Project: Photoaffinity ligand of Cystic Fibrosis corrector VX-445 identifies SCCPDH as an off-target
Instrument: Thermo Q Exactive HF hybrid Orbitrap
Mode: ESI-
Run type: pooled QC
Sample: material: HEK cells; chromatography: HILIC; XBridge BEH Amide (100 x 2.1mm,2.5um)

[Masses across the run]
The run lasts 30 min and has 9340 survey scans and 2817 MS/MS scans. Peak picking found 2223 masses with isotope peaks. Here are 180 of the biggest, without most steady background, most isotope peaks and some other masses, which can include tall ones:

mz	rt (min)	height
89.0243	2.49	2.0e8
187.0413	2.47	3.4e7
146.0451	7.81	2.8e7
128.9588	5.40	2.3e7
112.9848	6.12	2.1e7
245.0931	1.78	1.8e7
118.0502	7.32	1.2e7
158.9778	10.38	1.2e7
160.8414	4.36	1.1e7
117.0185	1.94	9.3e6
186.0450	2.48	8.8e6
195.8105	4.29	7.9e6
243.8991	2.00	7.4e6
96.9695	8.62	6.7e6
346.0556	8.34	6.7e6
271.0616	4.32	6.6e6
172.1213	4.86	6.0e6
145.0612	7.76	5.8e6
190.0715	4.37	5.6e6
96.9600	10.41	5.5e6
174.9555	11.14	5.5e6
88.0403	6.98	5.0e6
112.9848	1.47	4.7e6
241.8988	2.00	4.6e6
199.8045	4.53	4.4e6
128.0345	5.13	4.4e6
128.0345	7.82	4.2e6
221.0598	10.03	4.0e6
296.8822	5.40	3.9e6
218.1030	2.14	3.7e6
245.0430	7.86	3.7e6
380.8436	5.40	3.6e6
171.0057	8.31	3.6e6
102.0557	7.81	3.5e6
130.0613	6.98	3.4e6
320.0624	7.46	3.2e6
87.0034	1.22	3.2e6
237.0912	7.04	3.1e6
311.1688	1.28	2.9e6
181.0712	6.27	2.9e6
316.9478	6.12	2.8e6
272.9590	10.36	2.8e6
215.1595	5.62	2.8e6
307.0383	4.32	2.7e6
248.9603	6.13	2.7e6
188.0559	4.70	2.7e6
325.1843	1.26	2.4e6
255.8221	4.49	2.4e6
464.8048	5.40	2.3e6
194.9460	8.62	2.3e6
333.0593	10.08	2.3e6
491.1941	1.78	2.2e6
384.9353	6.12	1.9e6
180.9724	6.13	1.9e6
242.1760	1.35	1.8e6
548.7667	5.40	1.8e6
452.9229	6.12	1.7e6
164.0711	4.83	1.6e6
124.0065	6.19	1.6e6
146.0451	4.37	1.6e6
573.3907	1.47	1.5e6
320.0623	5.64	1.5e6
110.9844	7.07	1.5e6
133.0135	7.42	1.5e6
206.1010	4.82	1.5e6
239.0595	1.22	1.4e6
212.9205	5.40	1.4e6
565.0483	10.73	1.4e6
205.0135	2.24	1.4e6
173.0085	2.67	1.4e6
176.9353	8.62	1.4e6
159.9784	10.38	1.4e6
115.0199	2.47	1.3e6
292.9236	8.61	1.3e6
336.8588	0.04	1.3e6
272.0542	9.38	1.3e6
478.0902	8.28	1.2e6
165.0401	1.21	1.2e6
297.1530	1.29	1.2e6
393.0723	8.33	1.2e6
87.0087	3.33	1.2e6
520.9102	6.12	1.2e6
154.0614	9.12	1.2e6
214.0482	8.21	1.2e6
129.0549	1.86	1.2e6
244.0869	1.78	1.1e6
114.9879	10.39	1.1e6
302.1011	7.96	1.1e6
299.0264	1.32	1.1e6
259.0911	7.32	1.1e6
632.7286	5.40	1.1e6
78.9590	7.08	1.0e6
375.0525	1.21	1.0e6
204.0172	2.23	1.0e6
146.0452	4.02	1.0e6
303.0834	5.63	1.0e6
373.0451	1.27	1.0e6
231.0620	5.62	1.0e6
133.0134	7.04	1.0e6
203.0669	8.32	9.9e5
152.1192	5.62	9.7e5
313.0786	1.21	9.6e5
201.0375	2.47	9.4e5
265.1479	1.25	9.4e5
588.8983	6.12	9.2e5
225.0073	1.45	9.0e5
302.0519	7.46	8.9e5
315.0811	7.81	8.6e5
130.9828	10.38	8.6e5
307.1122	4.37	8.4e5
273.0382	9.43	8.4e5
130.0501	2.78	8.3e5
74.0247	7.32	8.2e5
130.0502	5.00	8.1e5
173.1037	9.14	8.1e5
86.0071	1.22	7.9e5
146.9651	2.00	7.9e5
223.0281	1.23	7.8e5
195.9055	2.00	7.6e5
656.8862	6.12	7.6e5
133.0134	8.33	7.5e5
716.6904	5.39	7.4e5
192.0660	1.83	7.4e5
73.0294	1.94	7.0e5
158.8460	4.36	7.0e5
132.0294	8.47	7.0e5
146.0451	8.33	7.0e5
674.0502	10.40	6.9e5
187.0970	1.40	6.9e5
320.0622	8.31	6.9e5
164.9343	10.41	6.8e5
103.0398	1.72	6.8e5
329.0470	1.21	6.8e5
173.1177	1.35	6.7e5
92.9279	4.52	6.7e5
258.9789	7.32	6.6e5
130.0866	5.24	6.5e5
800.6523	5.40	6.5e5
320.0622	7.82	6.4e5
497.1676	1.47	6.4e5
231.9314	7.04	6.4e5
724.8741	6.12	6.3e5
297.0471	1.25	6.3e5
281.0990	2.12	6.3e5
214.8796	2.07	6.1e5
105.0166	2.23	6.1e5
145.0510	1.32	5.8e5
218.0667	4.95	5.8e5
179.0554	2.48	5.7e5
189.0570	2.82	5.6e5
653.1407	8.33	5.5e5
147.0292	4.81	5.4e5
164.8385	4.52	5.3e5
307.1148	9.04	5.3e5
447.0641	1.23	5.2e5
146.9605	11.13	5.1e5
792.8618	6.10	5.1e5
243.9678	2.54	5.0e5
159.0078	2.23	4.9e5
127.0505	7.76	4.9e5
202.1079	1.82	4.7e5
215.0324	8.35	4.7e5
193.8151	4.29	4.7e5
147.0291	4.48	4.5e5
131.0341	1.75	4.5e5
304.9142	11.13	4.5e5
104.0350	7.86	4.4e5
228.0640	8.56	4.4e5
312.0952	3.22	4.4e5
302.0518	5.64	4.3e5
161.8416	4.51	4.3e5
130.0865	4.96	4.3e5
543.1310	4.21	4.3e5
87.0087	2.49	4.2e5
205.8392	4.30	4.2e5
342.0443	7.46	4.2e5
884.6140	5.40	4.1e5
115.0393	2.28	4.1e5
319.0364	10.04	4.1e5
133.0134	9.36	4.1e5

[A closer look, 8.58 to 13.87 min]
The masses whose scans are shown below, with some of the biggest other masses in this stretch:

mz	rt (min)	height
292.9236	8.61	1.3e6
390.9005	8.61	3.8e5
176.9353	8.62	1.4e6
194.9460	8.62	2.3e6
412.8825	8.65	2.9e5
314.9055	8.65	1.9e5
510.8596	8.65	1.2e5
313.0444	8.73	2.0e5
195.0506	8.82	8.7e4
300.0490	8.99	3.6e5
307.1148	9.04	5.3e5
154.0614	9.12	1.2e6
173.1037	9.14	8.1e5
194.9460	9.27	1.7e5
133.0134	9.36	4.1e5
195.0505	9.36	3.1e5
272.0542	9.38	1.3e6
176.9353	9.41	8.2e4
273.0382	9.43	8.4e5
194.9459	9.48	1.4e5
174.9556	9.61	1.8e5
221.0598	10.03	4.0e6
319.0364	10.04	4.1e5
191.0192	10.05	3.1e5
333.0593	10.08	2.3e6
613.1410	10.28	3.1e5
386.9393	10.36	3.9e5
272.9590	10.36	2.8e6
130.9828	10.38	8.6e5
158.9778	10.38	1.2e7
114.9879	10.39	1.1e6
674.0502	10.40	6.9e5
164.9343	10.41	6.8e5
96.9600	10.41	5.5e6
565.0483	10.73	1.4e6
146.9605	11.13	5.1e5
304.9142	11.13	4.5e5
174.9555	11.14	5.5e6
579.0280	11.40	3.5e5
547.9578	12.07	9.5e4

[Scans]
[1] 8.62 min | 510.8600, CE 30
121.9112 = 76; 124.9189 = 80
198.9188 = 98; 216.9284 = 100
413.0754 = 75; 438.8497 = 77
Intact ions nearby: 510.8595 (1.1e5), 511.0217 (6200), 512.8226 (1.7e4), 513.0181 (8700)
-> Likely inorganic or metal-containing ion. Estimated probability 0.65.

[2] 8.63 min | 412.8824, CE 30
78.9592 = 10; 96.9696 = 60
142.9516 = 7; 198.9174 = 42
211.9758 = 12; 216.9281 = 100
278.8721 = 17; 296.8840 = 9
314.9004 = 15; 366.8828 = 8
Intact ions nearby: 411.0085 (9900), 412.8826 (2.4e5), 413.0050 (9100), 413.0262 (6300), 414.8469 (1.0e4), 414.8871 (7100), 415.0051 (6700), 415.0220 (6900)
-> Likely inorganic or metal-containing ion. Estimated probability 0.80.

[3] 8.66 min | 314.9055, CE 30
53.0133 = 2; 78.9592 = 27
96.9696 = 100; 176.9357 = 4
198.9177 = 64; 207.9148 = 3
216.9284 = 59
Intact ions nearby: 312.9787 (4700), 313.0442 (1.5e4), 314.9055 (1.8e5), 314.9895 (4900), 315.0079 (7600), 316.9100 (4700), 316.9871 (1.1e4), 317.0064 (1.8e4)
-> Likely inorganic or metal-containing ion. Estimated probability 0.80.

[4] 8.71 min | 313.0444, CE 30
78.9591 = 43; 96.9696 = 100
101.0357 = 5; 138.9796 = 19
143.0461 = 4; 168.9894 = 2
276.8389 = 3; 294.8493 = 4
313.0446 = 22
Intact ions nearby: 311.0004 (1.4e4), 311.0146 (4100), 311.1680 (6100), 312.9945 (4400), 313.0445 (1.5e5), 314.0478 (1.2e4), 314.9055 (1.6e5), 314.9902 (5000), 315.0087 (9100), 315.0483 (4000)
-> [M-H]- of C8H15N2O9P; best candidate, uncertain: Phosphoribosyl-N-formylglycineamide, O=CNCC(=O)NC1OC(COP(=O)(O)O)C(O)C1O. Estimated probability 0.67.
Fragment ions:
78.9591: O3P-
96.9696: H2O4P-
101.0357: C3H5N2O2-
138.9796: C2H4O5P-
313.0446: C8H14N2O9P- precursor
Candidates for C8H15N2O9P [M-H]-, with the chance of each:
Phosphoribosyl-N-formylglycineamide, O=CNCC(=O)NC1OC(COP(=O)(O)O)C(O)C1O: 0.67
O=CNCC(=O)NC1OCC(O)C(O)C1OP(=O)(O)O: 0.03
none of these: 0.30

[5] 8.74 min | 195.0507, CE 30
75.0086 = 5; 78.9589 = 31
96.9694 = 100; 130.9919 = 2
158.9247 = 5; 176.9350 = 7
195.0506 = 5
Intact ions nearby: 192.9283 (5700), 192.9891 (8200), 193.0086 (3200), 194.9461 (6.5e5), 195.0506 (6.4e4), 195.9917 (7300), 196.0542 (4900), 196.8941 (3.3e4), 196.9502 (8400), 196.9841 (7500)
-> Ion formula probably C6H11O7-. Much of the strong signal is not assigned to this ion. The spectrum may be mixed.

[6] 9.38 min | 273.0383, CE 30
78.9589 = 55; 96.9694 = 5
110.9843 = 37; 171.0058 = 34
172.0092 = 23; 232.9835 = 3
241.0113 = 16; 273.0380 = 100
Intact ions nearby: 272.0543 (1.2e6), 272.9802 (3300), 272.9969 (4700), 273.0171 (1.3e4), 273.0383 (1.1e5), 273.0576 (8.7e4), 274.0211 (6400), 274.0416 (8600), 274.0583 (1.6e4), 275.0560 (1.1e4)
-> Ion formula probably C7H14O9P-. Estimated probability 0.70. The spectrum may be mixed.
Fragment ions:
78.9589: O3P-
96.9694: H2O4P-
110.9843: CH4O4P-
171.0058: C3H8O6P-
241.0113: C6H10O8P- (CH4O lost)
273.0380: C7H14O9P- precursor
Candidates for C7H15O9P [M-H]-, with the chance of each:
COP(=O)(O)OC1C(O)C(O)C(O)C(O)C1O: 0.47
COP(=O)(O)OC1OC(CO)C(O)C(O)C1O: 0.06
none of these: 0.47

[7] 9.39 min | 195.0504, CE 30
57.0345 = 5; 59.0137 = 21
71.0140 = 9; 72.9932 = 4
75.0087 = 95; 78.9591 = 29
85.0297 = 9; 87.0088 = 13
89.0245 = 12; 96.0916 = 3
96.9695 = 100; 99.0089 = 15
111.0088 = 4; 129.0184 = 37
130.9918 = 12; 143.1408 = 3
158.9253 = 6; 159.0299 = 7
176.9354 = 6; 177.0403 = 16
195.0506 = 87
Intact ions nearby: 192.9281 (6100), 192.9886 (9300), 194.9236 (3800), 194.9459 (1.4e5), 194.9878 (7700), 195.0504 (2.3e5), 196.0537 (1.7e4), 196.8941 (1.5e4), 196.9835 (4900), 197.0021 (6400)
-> Likely Gluconic acid, O=C(O)C(O)C(O)C(O)C(O)CO or a close isomer (C6H12O7, [M-H]-). Estimated probability 0.89. Likely class: Organooxygen compounds.
Fragment ions:
57.0345: C3H5O-
59.0137: C2H3O2-
71.0140: C3H3O2-
72.9932: C2HO3-
75.0087: C2H3O3-
85.0297: C4H5O2-
87.0088: C3H3O3-
89.0245: C3H5O3-
99.0089: C4H3O3-
129.0184: C5H5O4-
159.0299: C6H7O5- (2 H2O lost)
177.0403: C6H9O6- (H2O lost)
195.0506: C6H11O7- precursor

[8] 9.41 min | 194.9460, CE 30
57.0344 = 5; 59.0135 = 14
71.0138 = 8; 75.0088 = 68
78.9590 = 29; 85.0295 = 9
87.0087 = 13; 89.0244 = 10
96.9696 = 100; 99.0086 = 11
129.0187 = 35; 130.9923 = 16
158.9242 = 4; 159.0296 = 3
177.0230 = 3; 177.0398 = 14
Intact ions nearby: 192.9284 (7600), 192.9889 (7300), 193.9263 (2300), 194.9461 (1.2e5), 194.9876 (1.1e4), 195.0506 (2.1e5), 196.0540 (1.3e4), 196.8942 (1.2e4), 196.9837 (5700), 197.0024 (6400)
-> Likely salt cluster ion: C2H5O6PK-. Estimated probability 0.97. The spectrum may be mixed.

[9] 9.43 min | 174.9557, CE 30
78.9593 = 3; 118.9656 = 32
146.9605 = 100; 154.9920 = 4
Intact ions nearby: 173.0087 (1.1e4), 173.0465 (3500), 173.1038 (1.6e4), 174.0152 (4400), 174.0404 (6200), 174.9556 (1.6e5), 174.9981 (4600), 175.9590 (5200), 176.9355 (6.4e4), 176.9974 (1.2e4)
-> Likely inorganic or metal-containing ion. Estimated probability 0.65.

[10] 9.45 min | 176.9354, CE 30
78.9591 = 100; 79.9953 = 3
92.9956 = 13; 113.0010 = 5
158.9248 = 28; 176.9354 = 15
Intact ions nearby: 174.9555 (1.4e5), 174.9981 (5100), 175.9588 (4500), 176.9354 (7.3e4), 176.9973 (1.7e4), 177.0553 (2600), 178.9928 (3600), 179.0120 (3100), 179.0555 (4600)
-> Likely inorganic or metal-containing ion. Estimated probability 0.80.

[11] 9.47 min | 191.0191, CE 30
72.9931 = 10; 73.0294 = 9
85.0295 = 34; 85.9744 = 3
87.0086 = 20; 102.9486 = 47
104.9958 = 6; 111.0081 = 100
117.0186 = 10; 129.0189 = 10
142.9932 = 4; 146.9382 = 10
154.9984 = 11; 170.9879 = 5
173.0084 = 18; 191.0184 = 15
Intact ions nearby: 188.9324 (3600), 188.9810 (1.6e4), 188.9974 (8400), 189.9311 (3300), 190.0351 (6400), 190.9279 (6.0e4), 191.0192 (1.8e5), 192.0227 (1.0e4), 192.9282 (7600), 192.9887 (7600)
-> [M-H]- of C6H8O7, probably Citric acid, O=C(O)CC(O)(CC(=O)O)C(=O)O. Estimated probability 0.88. Likely class: Carboxylic acids and derivatives.
Fragment ions:
72.9931: C2HO3-
73.0294: C3H5O2-
85.0295: C4H5O2-
87.0086: C3H3O3-
111.0081: C5H3O3- (CH4O4 lost)
117.0186: C4H5O4- (C2H2O3 lost)
129.0189: C5H5O4- (CH2O3 lost)
173.0084: C6H5O6- (H2O lost)
191.0184: C6H7O7- precursor
Candidates for C6H8O7 [M-H]-, with the chance of each:
Citric acid, O=C(O)CC(O)(CC(=O)O)C(=O)O: 0.88
none of these: 0.12

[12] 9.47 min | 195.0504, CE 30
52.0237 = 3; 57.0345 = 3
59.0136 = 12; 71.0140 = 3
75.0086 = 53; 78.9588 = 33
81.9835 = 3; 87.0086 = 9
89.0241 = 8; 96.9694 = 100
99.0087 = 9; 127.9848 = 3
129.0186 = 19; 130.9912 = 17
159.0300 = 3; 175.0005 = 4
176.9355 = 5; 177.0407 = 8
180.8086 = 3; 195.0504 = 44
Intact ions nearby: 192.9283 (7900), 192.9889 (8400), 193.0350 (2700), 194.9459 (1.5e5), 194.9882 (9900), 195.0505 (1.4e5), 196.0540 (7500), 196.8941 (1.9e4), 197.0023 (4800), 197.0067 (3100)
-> Likely Gluconic acid, O=C(O)C(O)C(O)C(O)C(O)CO or a close isomer (C6H12O7, [M-H]-). Much of the strong signal is not assigned to this ion. The spectrum may be mixed.

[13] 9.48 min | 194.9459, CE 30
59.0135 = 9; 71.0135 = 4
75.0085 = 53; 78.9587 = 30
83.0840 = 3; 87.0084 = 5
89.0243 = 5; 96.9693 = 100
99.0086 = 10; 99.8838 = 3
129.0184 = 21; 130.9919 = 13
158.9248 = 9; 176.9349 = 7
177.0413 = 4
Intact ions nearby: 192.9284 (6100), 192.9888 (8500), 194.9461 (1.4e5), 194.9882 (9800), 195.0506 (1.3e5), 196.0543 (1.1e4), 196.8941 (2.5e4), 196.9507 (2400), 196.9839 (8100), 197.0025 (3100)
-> Likely salt cluster ion: C2H5O6PK-. Estimated probability 0.97. The spectrum may be mixed.

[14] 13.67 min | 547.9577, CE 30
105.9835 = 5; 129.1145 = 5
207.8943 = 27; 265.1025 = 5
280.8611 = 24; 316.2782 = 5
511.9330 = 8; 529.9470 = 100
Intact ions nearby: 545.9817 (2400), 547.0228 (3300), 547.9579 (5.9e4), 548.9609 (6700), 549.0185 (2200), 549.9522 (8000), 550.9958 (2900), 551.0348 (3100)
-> Likely inorganic or metal-containing ion. Estimated probability 0.80.

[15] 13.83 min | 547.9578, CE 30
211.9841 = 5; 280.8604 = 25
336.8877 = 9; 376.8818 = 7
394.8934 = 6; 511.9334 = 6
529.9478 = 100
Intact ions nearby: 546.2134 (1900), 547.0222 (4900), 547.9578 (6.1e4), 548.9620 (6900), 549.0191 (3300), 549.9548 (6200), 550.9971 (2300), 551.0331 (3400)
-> Likely inorganic or metal-containing ion. Estimated probability 0.80.

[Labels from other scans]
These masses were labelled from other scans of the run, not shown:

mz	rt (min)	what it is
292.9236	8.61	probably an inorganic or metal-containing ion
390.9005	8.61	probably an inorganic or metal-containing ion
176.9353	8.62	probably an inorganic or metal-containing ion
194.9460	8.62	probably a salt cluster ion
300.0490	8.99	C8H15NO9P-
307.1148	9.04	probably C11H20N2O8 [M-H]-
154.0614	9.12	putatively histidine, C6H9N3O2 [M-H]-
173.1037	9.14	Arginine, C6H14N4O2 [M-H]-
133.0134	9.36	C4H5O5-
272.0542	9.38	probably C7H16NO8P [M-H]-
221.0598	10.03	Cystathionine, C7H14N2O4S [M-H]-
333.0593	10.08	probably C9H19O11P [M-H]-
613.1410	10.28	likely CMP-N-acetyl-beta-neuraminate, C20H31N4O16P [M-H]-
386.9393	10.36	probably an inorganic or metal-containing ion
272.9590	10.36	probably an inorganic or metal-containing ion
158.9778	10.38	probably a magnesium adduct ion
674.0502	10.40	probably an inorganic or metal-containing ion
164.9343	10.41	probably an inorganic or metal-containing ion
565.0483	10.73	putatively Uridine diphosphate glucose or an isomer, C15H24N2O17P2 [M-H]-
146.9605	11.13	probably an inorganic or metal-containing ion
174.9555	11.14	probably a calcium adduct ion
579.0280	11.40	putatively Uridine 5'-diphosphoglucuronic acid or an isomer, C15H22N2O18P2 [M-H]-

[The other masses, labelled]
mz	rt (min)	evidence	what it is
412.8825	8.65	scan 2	probably an inorganic or metal-containing ion
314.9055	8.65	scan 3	probably an inorganic or metal-containing ion
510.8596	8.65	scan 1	probably an inorganic or metal-containing ion
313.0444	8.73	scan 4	tentatively Phosphoribosyl-N-formylglycineamide, C8H15N2O9P [M-H]-
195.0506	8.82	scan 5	tentatively C6H11O7- (the spectrum may be mixed)
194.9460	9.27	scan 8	probably a salt cluster ion
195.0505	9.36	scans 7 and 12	likely Gluconic acid or an isomer, C6H12O7 [M-H]-
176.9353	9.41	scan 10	probably an inorganic or metal-containing ion
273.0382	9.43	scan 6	tentatively C7H14O9P- (the spectrum may be mixed)
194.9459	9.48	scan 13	probably a salt cluster ion
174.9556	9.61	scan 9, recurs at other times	probably an inorganic or metal-containing ion (perhaps background, or a peak's tail)
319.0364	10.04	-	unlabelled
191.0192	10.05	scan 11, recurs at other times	likely Citric acid, C6H8O7 [M-H]- (perhaps background, or a peak's tail)
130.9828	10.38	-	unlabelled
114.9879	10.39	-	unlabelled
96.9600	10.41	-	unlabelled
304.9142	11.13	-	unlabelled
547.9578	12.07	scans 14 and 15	probably an inorganic or metal-containing ion